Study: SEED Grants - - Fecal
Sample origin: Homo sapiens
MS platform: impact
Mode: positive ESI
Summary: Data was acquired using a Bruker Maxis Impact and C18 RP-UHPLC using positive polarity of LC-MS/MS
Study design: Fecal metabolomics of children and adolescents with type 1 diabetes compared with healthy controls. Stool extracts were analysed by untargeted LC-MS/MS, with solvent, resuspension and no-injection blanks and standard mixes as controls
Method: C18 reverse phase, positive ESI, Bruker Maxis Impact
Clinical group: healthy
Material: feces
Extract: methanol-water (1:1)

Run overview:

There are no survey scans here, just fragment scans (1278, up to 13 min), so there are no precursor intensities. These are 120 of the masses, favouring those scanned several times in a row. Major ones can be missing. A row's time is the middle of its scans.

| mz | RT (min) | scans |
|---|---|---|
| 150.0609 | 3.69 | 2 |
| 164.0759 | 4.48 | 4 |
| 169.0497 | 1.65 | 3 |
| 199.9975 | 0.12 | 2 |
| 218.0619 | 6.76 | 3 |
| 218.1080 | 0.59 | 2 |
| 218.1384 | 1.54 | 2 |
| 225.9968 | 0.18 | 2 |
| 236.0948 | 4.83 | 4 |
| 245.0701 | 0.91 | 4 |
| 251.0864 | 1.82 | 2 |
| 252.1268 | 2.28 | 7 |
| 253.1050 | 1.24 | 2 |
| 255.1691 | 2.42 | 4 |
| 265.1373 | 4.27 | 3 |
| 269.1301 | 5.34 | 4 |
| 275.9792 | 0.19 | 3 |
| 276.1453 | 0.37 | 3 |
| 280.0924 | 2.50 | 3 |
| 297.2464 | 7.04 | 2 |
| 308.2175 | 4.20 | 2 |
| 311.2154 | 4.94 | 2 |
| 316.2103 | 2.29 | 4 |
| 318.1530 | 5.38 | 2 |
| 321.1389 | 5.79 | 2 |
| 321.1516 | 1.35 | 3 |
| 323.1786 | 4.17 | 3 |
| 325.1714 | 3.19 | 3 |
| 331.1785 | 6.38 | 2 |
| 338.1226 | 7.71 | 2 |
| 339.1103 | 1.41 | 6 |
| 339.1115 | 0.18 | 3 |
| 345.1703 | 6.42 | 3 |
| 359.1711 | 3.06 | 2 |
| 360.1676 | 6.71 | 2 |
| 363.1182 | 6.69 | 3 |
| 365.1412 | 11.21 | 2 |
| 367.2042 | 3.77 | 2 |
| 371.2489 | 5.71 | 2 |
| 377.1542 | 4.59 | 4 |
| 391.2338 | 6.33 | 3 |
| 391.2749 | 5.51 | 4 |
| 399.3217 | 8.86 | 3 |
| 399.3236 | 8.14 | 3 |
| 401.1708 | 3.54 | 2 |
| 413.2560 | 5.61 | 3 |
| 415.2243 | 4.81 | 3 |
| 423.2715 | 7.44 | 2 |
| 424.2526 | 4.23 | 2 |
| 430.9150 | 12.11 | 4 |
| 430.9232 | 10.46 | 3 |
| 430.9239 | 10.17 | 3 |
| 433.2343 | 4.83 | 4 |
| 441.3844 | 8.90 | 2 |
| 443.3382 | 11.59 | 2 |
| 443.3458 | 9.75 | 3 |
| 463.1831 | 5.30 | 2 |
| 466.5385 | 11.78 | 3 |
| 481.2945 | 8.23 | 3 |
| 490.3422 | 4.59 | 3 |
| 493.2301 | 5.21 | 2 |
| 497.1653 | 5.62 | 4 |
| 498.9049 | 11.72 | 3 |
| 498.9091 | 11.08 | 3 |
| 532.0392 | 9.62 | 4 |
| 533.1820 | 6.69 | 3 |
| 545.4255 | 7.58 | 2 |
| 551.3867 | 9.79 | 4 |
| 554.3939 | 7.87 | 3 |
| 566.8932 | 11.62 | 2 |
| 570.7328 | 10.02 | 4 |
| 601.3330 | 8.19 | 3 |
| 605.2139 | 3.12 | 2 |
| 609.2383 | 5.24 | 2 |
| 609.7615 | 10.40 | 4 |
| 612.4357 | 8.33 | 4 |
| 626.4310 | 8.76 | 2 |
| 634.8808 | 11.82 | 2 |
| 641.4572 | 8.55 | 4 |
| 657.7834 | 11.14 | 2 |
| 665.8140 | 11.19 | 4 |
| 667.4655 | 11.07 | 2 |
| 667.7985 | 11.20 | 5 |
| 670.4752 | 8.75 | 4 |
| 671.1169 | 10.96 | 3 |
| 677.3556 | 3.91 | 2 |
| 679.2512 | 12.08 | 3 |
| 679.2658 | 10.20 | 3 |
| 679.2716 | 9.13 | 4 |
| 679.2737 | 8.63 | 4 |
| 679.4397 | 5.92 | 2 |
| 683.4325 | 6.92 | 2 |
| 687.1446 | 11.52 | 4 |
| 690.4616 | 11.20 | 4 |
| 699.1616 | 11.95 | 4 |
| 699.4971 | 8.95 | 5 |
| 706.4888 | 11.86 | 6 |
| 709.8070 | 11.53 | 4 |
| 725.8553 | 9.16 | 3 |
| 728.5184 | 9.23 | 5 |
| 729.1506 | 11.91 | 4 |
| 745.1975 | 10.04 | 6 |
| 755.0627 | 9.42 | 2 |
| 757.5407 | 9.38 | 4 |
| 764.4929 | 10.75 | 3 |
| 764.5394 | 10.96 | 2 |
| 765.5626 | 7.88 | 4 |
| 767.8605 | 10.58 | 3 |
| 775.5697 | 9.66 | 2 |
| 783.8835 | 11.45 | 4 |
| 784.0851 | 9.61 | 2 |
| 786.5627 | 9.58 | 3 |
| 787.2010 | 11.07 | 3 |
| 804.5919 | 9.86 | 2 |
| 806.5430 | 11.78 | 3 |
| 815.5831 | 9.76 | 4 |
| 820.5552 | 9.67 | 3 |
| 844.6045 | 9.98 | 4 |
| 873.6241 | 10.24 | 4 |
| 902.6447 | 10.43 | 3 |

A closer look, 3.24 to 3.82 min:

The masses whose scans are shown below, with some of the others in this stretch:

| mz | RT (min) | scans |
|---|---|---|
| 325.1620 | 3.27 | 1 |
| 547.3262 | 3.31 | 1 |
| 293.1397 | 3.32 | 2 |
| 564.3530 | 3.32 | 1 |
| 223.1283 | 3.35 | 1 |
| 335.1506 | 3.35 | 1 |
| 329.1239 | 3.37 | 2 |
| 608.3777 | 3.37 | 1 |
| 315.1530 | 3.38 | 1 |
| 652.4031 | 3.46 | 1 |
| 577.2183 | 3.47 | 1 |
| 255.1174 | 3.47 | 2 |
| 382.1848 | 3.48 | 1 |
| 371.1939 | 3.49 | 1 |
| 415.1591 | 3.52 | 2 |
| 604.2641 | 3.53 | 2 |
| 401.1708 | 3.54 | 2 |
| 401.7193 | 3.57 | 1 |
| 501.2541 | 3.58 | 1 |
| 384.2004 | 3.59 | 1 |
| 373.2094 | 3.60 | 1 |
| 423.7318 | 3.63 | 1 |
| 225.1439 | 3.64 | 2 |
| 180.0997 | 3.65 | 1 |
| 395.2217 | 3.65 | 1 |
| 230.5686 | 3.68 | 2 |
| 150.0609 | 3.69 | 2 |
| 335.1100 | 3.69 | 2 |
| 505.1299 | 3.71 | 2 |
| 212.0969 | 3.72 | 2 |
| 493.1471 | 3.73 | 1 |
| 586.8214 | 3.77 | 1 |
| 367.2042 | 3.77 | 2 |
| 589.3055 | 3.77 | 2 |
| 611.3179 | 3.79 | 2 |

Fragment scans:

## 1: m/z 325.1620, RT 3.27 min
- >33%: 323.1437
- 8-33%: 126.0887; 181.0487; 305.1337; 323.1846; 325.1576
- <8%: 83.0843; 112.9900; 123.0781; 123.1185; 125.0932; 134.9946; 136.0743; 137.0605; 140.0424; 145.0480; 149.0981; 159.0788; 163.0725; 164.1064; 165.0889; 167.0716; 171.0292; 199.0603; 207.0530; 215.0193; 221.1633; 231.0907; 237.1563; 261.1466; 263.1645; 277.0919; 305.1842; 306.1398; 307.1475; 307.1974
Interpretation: Tentative composition C15H26NaO6+. This ion alone may not settle the call.

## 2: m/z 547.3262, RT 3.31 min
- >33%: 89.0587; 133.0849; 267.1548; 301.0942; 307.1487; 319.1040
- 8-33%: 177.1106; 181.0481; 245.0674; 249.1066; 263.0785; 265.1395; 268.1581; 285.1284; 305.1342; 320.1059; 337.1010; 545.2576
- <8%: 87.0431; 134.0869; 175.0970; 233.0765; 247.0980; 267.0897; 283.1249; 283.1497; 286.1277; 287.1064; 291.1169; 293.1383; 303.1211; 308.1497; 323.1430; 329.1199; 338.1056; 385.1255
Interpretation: Tentative composition C28H51O8S+. This spectrum alone may not be enough to confirm it. Some main peaks are unassigned, so the spectrum may be mixed.

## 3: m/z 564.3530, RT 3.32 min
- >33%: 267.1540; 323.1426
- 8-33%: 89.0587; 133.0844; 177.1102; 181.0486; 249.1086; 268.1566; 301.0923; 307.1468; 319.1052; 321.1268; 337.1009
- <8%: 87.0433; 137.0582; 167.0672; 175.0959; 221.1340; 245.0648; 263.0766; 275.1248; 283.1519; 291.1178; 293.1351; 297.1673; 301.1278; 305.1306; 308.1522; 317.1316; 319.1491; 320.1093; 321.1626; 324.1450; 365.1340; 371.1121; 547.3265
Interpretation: Tentative composition C24H54NO13+.

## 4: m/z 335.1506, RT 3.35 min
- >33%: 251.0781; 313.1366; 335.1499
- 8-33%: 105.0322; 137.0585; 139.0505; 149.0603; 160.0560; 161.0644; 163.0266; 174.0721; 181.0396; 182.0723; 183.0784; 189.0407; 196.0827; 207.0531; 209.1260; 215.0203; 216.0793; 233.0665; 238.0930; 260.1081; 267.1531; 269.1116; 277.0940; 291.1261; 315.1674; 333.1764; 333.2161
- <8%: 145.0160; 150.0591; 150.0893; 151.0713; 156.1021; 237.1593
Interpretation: Likely calcium adduct ion: CaC15H25N3O3+.

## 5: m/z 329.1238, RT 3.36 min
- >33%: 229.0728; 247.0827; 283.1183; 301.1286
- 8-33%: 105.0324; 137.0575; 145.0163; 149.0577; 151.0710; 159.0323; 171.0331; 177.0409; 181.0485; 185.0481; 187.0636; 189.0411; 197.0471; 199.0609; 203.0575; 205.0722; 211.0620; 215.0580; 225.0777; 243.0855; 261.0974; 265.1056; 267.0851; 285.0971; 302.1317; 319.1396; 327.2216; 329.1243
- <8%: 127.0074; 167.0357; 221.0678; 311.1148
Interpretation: Likely metal adduct ion.

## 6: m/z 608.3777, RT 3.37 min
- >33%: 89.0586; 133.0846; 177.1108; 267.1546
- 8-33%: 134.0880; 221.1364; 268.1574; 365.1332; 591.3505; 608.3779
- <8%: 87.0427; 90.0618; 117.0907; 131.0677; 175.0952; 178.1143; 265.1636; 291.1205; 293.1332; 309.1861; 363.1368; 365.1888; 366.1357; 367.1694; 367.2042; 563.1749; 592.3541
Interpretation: Likely HO-PEG13-OH, OCCOCCOCCOCCOCCOCCOCCOCCOCCOCCOCCOCCOCCO (C26H54O14, [M+NH4]+). Likely class: Organooxygen compounds.
Candidates for C26H54O14 [M+NH4]+, with the chance of each: HO-PEG13-OH, OCCOCCOCCOCCOCCOCCOCCOCCOCCOCCOCCOCCOCCO (0.72) | not listed (0.28)
Annotated peaks: m/z 365.1332 C11H25O13+ | m/z 221.1364 C10H21O5+ | m/z 177.1108 C8H17O4+ | m/z 175.0952 C8H15O4+ | m/z 133.0846 C6H13O3+ | m/z 89.0586 C4H9O2+ | m/z 87.0427 C4H7O2+

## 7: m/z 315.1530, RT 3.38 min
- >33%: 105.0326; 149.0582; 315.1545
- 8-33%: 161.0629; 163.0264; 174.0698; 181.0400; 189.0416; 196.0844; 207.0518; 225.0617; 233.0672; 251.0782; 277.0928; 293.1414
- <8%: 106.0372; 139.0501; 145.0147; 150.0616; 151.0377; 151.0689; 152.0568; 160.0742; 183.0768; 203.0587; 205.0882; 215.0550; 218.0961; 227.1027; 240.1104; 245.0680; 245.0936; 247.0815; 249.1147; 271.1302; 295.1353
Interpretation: Tentative composition C17H24NaO4+.

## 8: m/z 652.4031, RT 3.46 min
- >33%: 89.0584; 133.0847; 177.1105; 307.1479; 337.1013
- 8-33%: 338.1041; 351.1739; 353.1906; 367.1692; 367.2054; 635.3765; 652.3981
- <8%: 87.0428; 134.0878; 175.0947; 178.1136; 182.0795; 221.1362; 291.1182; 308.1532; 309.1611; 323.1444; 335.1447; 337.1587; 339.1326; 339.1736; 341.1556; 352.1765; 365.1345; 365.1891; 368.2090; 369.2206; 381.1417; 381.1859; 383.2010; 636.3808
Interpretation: Losses from the precursor: NH3 to 635.3765. Small ions: 89.0584 C4H9O2+, 87.0428 C4H7O2+. Possible markers: 89.0584 (polyethylene glycol unit). Formula: undetermined. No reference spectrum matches.

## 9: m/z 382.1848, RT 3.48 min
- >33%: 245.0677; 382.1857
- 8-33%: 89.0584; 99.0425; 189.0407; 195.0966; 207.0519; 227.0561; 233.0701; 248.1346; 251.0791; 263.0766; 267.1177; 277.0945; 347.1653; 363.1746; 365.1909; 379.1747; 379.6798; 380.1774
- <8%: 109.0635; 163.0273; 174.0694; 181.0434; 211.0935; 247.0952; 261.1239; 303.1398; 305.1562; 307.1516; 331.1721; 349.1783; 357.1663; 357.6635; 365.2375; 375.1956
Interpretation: Losses from the precursor: C2H5NO2 to 307.1516. Small ions: 89.0584 C4H9O2+. Possible markers: 89.0584 (polyethylene glycol unit). Formula: undetermined. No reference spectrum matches.

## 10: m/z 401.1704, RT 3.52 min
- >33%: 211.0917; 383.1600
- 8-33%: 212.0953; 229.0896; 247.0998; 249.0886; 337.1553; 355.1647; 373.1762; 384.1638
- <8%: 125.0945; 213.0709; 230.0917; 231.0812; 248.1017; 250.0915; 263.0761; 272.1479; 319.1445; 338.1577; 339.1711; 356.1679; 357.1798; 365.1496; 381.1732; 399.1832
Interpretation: Ion C22H23F2N2O3+; neutral C22H22F2N2O3, RDBE 12; structure open.
Annotated peaks: m/z 383.1600 C22H21F2N2O2+ (loss of H2O) | m/z 373.1762 C21H23F2N2O2+ (loss of CO) | m/z 365.1496 C22H19F2N2O+ (loss of 2 H2O) | m/z 357.1798 C21H23F2N2O+ (loss of CO2) | m/z 355.1647 C21H21F2N2O+ (loss of CH2O2) | m/z 249.0886 C17H13O2+

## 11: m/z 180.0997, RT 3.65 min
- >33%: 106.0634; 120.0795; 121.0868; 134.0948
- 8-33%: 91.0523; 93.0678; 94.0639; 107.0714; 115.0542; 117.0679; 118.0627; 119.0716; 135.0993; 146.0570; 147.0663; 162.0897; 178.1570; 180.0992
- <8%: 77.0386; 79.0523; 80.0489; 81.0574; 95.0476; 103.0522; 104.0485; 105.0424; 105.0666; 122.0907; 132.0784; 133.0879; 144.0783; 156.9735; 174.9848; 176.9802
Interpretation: Losses from the precursor: H2O to 162.0897, CH2O2 to 134.0948, C2H4O2 to 120.0795. Formula: undetermined. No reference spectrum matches.

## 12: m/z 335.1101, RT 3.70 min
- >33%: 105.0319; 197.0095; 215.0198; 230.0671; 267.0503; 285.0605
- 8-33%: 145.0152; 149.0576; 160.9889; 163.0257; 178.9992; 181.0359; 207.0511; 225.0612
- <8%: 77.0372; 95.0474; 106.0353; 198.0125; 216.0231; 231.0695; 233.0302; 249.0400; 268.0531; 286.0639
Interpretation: Likely metal adduct ion.

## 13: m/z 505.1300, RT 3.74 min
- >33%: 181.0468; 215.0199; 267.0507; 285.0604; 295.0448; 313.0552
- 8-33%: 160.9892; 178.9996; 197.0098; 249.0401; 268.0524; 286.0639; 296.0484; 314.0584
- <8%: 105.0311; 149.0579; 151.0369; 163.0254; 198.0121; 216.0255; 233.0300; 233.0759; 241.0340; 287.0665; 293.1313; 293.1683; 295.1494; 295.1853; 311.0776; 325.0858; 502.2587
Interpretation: Formula candidates: C19H25N2O14+ 0.41; C23H25N2O9S+ 0.12. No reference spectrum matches.

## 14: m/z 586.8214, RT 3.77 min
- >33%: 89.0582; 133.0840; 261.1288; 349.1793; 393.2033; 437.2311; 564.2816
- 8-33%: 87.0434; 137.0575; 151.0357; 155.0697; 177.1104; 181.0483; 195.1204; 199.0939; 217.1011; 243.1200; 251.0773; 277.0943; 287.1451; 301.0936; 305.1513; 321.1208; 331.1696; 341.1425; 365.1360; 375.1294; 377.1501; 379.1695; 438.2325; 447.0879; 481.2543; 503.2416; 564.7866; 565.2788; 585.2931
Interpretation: Small ions: 89.0582 C4H9O2+, 87.0434 C4H7O2+. Possible markers: 89.0582 (polyethylene glycol unit). Formula: undetermined. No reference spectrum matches.

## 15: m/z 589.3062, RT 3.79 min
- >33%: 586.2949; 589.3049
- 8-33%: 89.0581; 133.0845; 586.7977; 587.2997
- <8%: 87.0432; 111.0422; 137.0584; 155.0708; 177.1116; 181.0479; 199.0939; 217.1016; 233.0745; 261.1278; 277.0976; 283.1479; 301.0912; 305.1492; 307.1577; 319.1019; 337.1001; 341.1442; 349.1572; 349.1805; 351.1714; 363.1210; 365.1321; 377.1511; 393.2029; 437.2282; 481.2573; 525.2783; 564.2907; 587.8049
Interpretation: Small ions: 89.0581 C4H9O2+, 87.0432 C4H7O2+. Possible markers: 89.0581 (polyethylene glycol unit). Formula: undetermined. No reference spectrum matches.

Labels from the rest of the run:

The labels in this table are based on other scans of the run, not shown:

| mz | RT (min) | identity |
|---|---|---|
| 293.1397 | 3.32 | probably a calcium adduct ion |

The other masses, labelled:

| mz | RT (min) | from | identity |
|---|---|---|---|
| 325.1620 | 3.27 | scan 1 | tentatively C15H26NaO6+ |
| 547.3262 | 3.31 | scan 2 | tentatively C28H51O8S+ (the spectrum may be mixed) |
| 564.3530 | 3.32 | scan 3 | tentatively C24H54NO13+ |
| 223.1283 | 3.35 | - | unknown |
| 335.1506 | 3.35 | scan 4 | probably a calcium adduct ion |
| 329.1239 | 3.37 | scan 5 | probably a metal adduct ion |
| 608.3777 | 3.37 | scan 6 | likely HO-PEG13-OH, C26H54O14 [M+NH4]+, usually a lab contaminant |
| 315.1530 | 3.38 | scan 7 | tentatively C17H24NaO4+ |
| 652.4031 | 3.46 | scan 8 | unknown |
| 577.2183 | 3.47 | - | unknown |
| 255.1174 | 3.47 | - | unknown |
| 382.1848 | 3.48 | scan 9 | unknown |
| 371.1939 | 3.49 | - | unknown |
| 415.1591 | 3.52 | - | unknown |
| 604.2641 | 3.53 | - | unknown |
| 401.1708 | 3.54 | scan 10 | C22H23F2N2O3+ |
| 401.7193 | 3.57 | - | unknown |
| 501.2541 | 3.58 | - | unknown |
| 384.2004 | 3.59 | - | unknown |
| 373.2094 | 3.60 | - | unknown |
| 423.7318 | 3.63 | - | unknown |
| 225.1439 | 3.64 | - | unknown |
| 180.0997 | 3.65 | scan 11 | unknown |
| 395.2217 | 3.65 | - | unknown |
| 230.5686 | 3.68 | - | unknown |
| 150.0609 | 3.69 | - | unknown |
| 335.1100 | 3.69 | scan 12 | probably a metal adduct ion |
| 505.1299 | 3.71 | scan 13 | unknown |
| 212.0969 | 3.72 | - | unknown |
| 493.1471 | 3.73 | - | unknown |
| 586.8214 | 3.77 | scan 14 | unknown |
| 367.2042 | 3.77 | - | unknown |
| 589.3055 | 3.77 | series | probably an ethoxylated polymer, one of a series with steps of C2H4O |
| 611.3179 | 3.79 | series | probably an ethoxylated polymer, one of a series with steps of C2H4O |